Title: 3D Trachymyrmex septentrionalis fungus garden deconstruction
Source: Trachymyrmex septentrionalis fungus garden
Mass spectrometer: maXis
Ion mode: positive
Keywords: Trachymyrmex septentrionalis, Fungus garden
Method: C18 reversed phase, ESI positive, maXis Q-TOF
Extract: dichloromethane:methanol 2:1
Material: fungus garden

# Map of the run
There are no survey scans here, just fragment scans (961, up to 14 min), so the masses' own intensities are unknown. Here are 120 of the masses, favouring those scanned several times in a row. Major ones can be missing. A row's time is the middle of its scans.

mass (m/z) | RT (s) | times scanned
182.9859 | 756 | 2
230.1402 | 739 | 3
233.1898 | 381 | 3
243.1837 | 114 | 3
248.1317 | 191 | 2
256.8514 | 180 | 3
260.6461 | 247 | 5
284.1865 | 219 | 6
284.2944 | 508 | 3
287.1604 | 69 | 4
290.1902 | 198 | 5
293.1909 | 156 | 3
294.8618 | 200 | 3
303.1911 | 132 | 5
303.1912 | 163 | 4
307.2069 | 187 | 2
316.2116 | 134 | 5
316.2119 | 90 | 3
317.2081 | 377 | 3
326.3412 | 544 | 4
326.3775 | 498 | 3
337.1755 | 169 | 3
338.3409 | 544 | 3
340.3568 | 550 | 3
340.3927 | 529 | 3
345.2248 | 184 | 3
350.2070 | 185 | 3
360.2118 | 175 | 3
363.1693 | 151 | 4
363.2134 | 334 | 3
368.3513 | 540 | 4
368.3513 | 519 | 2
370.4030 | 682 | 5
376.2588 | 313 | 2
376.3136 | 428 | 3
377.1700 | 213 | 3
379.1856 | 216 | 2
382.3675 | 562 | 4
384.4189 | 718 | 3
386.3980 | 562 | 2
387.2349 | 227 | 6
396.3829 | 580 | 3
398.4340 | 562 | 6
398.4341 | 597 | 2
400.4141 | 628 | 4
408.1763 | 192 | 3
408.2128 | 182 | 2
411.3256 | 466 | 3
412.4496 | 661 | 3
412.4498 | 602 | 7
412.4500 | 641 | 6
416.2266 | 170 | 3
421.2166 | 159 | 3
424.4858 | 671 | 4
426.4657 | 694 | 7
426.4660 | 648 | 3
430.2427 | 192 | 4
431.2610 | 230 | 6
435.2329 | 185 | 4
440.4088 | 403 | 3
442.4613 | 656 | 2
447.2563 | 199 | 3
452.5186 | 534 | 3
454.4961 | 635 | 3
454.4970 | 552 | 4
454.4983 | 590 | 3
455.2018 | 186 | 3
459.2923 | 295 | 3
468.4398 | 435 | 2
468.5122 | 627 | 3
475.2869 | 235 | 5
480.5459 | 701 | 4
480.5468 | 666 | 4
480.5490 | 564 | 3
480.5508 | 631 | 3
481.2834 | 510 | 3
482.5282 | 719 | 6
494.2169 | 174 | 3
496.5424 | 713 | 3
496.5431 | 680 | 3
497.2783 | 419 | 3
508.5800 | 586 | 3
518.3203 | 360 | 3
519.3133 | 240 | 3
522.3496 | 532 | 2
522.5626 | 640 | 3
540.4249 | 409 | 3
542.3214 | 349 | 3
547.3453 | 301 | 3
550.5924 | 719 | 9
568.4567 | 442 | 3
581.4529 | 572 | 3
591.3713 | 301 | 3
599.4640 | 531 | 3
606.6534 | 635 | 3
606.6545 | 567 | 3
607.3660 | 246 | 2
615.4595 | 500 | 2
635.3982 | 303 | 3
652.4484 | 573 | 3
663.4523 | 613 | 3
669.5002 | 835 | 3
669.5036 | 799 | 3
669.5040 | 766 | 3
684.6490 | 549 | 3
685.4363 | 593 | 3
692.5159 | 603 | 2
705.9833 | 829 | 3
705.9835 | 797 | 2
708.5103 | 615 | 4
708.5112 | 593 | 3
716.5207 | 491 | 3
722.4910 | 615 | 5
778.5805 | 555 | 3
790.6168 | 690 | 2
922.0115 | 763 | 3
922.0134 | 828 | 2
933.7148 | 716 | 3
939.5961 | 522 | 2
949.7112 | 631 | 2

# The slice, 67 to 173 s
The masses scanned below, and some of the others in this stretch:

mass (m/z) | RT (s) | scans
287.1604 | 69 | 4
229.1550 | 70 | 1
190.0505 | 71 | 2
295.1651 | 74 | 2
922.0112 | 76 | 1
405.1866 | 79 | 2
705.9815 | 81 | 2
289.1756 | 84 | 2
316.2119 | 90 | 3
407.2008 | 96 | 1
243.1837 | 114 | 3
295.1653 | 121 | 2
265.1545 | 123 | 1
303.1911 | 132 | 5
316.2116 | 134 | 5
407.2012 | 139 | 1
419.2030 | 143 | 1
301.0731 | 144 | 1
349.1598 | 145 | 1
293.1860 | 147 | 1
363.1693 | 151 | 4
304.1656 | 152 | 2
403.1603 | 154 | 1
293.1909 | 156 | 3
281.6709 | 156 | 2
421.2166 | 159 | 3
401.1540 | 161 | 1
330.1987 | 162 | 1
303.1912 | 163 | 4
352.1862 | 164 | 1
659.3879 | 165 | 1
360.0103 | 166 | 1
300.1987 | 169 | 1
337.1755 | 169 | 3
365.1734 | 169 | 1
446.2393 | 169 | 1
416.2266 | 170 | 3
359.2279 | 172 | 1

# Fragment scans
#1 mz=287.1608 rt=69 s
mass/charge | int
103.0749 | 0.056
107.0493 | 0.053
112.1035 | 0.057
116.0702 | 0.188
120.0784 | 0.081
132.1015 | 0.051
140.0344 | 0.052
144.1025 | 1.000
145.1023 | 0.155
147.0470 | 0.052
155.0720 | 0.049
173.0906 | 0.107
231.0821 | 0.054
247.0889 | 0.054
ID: Ion C13H23N2O5+, likely [M+H]+ of C13H22N2O5; structure open. Estimated probability 0.79. Class: Carboxylic acids and derivatives. This scan alone may not settle the call.
Annotated peaks: 145.1023: C11H13+ | 144.1025: C7H14NO2+ | 140.0344: C6H6NO3+ | 132.1015: C6H14NO2+ | 116.0702: C5H10NO2+ | 107.0493: C7H7O+ | 103.0749: C5H11O2+

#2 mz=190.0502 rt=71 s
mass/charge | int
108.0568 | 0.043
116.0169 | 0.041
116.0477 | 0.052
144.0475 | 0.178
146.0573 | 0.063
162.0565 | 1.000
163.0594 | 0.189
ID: Tentatively Kynurenic acid, O=C(O)c1cc(=O)c2ccccc2[nH]1 (C10H7NO3, [M+H]+). This scan alone may not settle the call. Estimated probability 0.60.
Ranked candidates for C10H7NO3 [M+H]+: Kynurenic acid, O=C(O)c1cc(=O)c2ccccc2[nH]1, p=60% | 8-hydroxy-2-quinolinecarboxylic acid, O=C(O)c1ccc2cccc(O)c2n1, p=4% | not listed, p=36%
Annotated peaks: 162.0565: C9H8NO2+ (loss of CO)

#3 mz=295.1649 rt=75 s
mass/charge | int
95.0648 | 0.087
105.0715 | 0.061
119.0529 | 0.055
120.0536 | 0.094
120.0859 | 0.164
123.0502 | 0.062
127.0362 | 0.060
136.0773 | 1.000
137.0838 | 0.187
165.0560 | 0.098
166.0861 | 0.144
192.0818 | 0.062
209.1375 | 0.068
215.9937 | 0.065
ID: The ion is C15H23N2O4+. This scan alone may not settle the call. Some main peaks are unassigned, so the spectrum may be mixed.

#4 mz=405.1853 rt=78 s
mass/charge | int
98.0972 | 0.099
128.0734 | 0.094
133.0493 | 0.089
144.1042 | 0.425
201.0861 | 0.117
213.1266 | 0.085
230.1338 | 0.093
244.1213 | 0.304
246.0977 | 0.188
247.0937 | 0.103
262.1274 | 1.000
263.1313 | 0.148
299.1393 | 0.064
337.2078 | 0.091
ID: Small ions: 98.0972 C6H12N+. No formula scored well. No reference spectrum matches.

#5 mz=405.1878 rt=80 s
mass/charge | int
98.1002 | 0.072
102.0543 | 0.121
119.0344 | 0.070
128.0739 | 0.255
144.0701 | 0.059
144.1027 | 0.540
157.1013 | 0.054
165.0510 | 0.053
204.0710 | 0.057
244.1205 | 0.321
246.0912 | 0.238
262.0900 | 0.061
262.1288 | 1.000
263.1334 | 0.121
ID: Small ions: 157.1013 C12H13+, 102.0543 C4H8NO2+. No formula scored well. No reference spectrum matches.

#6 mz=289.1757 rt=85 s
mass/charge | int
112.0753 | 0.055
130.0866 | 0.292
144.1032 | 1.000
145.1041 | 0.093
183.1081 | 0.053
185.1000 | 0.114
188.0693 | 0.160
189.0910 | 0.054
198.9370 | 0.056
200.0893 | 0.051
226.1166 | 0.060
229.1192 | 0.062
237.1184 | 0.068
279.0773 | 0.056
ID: Ion C13H25N2O5+, likely [M+H]+ of C13H24N2O5; structure open. Estimated probability 0.70.
Annotated peaks: 229.1192: C10H17N2O4+ (loss of C3H8O) | 189.0910: C12H13O2+ | 144.1032: C7H14NO2+ | 130.0866: C6H12NO2+ | 112.0753: C6H10NO+

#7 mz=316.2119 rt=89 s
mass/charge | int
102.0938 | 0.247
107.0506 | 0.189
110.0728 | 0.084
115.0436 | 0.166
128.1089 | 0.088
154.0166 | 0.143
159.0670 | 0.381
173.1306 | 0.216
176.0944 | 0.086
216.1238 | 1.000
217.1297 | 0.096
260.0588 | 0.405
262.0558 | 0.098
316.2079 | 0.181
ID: Ion formula probably C16H30NO5+. This scan alone may not settle the call.

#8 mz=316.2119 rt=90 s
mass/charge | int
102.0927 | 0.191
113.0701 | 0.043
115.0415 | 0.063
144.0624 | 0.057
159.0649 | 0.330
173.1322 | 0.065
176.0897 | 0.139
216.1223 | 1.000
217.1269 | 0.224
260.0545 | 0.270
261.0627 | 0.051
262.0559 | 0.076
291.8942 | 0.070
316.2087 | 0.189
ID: Ion formula probably C16H30NO5+. This scan alone may not settle the call.

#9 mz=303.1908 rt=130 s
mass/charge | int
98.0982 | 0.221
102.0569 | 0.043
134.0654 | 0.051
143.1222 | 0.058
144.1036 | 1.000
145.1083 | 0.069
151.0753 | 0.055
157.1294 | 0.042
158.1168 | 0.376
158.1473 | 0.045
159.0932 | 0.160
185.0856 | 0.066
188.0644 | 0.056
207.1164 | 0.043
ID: The ion is C14H27N2O5+. This scan alone may not settle the call. Some main peaks are unassigned, so the spectrum may be mixed.

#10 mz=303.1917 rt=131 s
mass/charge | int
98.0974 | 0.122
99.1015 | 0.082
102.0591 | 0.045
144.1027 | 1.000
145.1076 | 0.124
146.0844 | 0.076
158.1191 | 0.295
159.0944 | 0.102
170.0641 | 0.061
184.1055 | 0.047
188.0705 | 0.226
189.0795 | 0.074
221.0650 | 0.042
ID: Ion C14H27N2O5+, likely [M+H]+ of C14H26N2O5; structure open. This scan alone may not settle the call. Estimated probability 0.77.
Annotated peaks: 158.1191: C8H16NO2+ | 144.1027: C7H14NO2+ | 98.0974: C6H12N+

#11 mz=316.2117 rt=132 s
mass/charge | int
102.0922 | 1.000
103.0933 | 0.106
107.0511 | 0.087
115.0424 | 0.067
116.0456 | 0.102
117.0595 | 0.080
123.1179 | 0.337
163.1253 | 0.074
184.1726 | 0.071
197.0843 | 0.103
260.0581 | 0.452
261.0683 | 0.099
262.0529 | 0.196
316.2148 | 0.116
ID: The ion is C16H30NO5+. This scan alone may not settle the call. Estimated probability 0.90.
Annotated peaks: 316.2148: precursor | 123.1179: C9H15+ | 102.0922: C5H12NO+

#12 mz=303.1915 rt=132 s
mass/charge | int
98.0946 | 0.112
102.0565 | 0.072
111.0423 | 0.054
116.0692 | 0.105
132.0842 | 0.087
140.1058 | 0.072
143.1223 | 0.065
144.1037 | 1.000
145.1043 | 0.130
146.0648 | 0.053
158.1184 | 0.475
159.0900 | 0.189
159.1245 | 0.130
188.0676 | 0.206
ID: The ion is C14H27N2O5+. This scan alone may not settle the call.

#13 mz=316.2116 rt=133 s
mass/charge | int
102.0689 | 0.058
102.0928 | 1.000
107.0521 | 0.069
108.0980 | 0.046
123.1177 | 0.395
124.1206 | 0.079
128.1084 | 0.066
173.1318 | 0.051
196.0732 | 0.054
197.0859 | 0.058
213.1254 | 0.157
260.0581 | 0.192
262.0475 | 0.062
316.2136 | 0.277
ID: Ion C16H30NO5+, likely [M+H]+ of C16H29NO5; structure open. This scan alone may not settle the call. Estimated probability 0.85.
Ranked candidates for C16H29NO5 [M+H]+: COC(=O)CCC(=O)OCCN1C(C)(C)CC(O)CC1(C)C, p=9% | CC1(C)CC(OC(=O)CCCC(=O)O)CC(C)(C)N1CCO (in silico), p=3% | not listed, p=88%
Annotated peaks: 316.2136: precursor | 128.1084: C7H14NO+ | 123.1177: C9H15+ | 102.0928: C5H12NO+

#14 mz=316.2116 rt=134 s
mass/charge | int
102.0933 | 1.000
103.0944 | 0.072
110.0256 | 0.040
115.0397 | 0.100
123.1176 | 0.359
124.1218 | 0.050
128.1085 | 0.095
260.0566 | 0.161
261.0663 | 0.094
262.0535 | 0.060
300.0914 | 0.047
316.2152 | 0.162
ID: The ion is C16H30NO5+. This scan alone may not settle the call. Some main peaks are unassigned, so the spectrum may be mixed.

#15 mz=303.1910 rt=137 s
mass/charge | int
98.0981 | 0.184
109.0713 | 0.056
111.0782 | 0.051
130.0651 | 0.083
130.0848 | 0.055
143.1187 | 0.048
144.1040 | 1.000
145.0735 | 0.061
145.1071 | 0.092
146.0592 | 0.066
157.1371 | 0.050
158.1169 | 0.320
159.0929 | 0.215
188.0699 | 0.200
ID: The ion is C14H27N2O5+. This scan alone may not settle the call. Some main peaks are unassigned, so the spectrum may be mixed.

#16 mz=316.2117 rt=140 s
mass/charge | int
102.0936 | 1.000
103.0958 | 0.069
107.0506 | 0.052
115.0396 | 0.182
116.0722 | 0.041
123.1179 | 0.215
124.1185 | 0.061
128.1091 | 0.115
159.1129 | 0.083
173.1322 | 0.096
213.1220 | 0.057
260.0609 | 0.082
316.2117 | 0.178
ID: Ion formula probably C16H30NO5+. This scan alone may not settle the call. Some main peaks are unassigned, so the spectrum may be mixed.

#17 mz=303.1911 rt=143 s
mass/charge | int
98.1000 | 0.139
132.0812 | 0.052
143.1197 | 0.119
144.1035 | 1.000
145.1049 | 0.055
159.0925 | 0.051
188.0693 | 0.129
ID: Ion C14H27N2O5+, likely [M+H]+ of C14H26N2O5; structure open. Estimated probability 0.83. Class: Carboxylic acids and derivatives.
Annotated peaks: 159.0925: C10H11N2+ | 144.1035: C7H14NO2+ | 132.0812: C9H10N+

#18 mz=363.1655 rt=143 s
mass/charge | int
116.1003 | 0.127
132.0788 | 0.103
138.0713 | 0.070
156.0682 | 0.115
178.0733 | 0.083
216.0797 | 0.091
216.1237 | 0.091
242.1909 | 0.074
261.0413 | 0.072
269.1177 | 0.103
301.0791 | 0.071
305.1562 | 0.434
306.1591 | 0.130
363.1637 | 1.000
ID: No formula scored well. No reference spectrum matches.

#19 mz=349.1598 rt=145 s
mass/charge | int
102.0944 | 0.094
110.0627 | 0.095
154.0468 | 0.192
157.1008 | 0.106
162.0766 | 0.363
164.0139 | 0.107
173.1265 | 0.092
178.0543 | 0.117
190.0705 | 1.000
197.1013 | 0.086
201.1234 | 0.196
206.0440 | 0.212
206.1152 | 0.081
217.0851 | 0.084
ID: No formula scored well. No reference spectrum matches.

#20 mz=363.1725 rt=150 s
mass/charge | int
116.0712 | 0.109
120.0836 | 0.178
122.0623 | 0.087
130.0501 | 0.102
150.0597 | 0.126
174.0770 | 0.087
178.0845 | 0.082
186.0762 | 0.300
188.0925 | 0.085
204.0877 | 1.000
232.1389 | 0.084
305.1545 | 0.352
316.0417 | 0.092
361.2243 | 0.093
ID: Small ions: 130.0501 C5H8NO3+, 116.0712 C5H10NO2+. No formula scored well. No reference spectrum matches.

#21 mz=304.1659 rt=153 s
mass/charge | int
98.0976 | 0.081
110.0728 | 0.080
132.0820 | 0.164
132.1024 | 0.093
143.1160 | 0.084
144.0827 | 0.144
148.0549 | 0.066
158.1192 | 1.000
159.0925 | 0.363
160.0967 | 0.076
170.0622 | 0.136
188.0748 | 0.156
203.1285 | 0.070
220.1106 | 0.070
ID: Tentatively Val-trp, CC(C)C(N)C(=O)NC(Cc1c[nH]c2ccccc12)C(=O)O or a related isomer (C16H21N3O3, [M+H]+). Estimated probability 0.68. Class: Carboxylic acids and derivatives. This scan alone may not settle the call.
Ranked candidates for C16H21N3O3 [M+H]+: Val-trp, CC(C)C(N)C(=O)NC(Cc1c[nH]c2ccccc12)C(=O)O, p=24% | tryptophylvaline, CC(C)C(NC(=O)C(N)Cc1c[nH]c2ccccc12)C(=O)O, p=3% | 2-(2-aminopentanoylamino)-3-(1H-indol-3-yl)propanoic acid, CCCC(N)C(=O)NC(Cc1c[nH]c2ccccc12)C(=O)O, p=3% | NCCCCC(=O)NC(Cc1c[nH]c2ccccc12)C(=O)O (in silico), p=3% | not listed, p=67%
Annotated peaks: 159.0925: C10H11N2+ | 158.1192: C8H16NO2+ | 132.1024: C6H14NO2+ | 132.0820: C9H10N+ | 98.0976: C6H12N+

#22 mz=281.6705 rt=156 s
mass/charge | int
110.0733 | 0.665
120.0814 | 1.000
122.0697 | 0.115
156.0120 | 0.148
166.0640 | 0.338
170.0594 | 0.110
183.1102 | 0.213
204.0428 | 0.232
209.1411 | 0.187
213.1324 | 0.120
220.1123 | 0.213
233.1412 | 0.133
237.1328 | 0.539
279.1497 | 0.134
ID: No formula scored well. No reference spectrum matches.

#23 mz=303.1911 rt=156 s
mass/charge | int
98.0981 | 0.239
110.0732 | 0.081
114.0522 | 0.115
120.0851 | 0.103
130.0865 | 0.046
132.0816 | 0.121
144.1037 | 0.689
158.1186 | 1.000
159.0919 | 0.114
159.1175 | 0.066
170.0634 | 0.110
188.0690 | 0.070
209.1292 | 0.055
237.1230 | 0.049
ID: Ion formula probably C14H27N2O5+. This scan alone may not settle the call.

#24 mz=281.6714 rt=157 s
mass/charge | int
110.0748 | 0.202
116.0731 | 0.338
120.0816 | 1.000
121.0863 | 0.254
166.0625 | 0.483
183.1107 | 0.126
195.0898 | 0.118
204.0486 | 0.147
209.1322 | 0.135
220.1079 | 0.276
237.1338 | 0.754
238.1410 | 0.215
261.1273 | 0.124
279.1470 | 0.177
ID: No formula scored well. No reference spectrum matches.

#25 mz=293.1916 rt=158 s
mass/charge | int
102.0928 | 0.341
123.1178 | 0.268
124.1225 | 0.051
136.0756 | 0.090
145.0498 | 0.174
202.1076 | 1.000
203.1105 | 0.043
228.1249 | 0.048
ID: Small ions: 123.1178 C9H15+, 102.0928 C5H12NO+. No formula scored well. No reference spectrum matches.

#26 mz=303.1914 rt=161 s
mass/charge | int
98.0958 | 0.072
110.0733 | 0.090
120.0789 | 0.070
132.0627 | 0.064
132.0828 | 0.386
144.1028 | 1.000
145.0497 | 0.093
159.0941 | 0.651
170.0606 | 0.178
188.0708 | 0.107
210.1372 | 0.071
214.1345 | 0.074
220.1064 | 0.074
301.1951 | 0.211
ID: Ion formula probably C14H27N2O5+. This scan alone may not settle the call. Some main peaks are unassigned, so the spectrum may be mixed.

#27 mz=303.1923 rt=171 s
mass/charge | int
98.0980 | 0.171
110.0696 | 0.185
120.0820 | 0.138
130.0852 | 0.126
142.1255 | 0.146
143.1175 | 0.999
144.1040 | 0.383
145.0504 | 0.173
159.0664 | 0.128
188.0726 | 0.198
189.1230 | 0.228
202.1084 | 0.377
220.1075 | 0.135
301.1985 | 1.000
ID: Ion formula probably C14H27N2O5+. This scan alone may not settle the call.

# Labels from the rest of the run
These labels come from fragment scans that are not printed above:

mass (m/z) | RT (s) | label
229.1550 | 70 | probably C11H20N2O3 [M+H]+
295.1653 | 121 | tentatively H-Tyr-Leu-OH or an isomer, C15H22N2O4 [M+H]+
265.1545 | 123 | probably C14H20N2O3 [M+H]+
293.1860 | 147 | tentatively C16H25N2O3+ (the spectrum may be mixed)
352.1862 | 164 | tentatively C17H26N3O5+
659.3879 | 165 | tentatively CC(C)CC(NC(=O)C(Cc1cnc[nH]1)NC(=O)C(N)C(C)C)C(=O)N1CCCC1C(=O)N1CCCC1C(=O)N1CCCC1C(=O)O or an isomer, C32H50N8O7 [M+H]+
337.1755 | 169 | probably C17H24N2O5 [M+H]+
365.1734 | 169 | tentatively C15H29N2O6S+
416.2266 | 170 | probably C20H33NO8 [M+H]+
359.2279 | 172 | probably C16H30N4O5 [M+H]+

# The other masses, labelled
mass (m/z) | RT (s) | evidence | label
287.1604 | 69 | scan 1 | probably C13H22N2O5 [M+H]+
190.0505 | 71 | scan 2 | tentatively Kynurenic acid, C10H7NO3 [M+H]+
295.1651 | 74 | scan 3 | probably C15H23N2O4+ (the spectrum may be mixed)
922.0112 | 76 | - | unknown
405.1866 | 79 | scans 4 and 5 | unknown
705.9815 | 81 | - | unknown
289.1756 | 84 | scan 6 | probably C13H24N2O5 [M+H]+
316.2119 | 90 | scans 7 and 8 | tentatively C16H30NO5+
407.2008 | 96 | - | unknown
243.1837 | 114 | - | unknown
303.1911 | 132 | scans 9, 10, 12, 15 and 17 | probably C14H26N2O5 [M+H]+
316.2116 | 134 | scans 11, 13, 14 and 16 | probably C16H29NO5 [M+H]+
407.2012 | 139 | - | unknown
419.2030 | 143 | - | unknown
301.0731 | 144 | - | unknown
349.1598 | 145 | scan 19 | unknown
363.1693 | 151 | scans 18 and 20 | unknown
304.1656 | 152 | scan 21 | tentatively Val-trp or an isomer, C16H21N3O3 [M+H]+
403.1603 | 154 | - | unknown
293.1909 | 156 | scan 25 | unknown
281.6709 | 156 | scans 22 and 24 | unknown
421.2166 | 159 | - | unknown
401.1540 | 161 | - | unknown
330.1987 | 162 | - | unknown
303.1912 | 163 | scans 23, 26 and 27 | tentatively C14H27N2O5+
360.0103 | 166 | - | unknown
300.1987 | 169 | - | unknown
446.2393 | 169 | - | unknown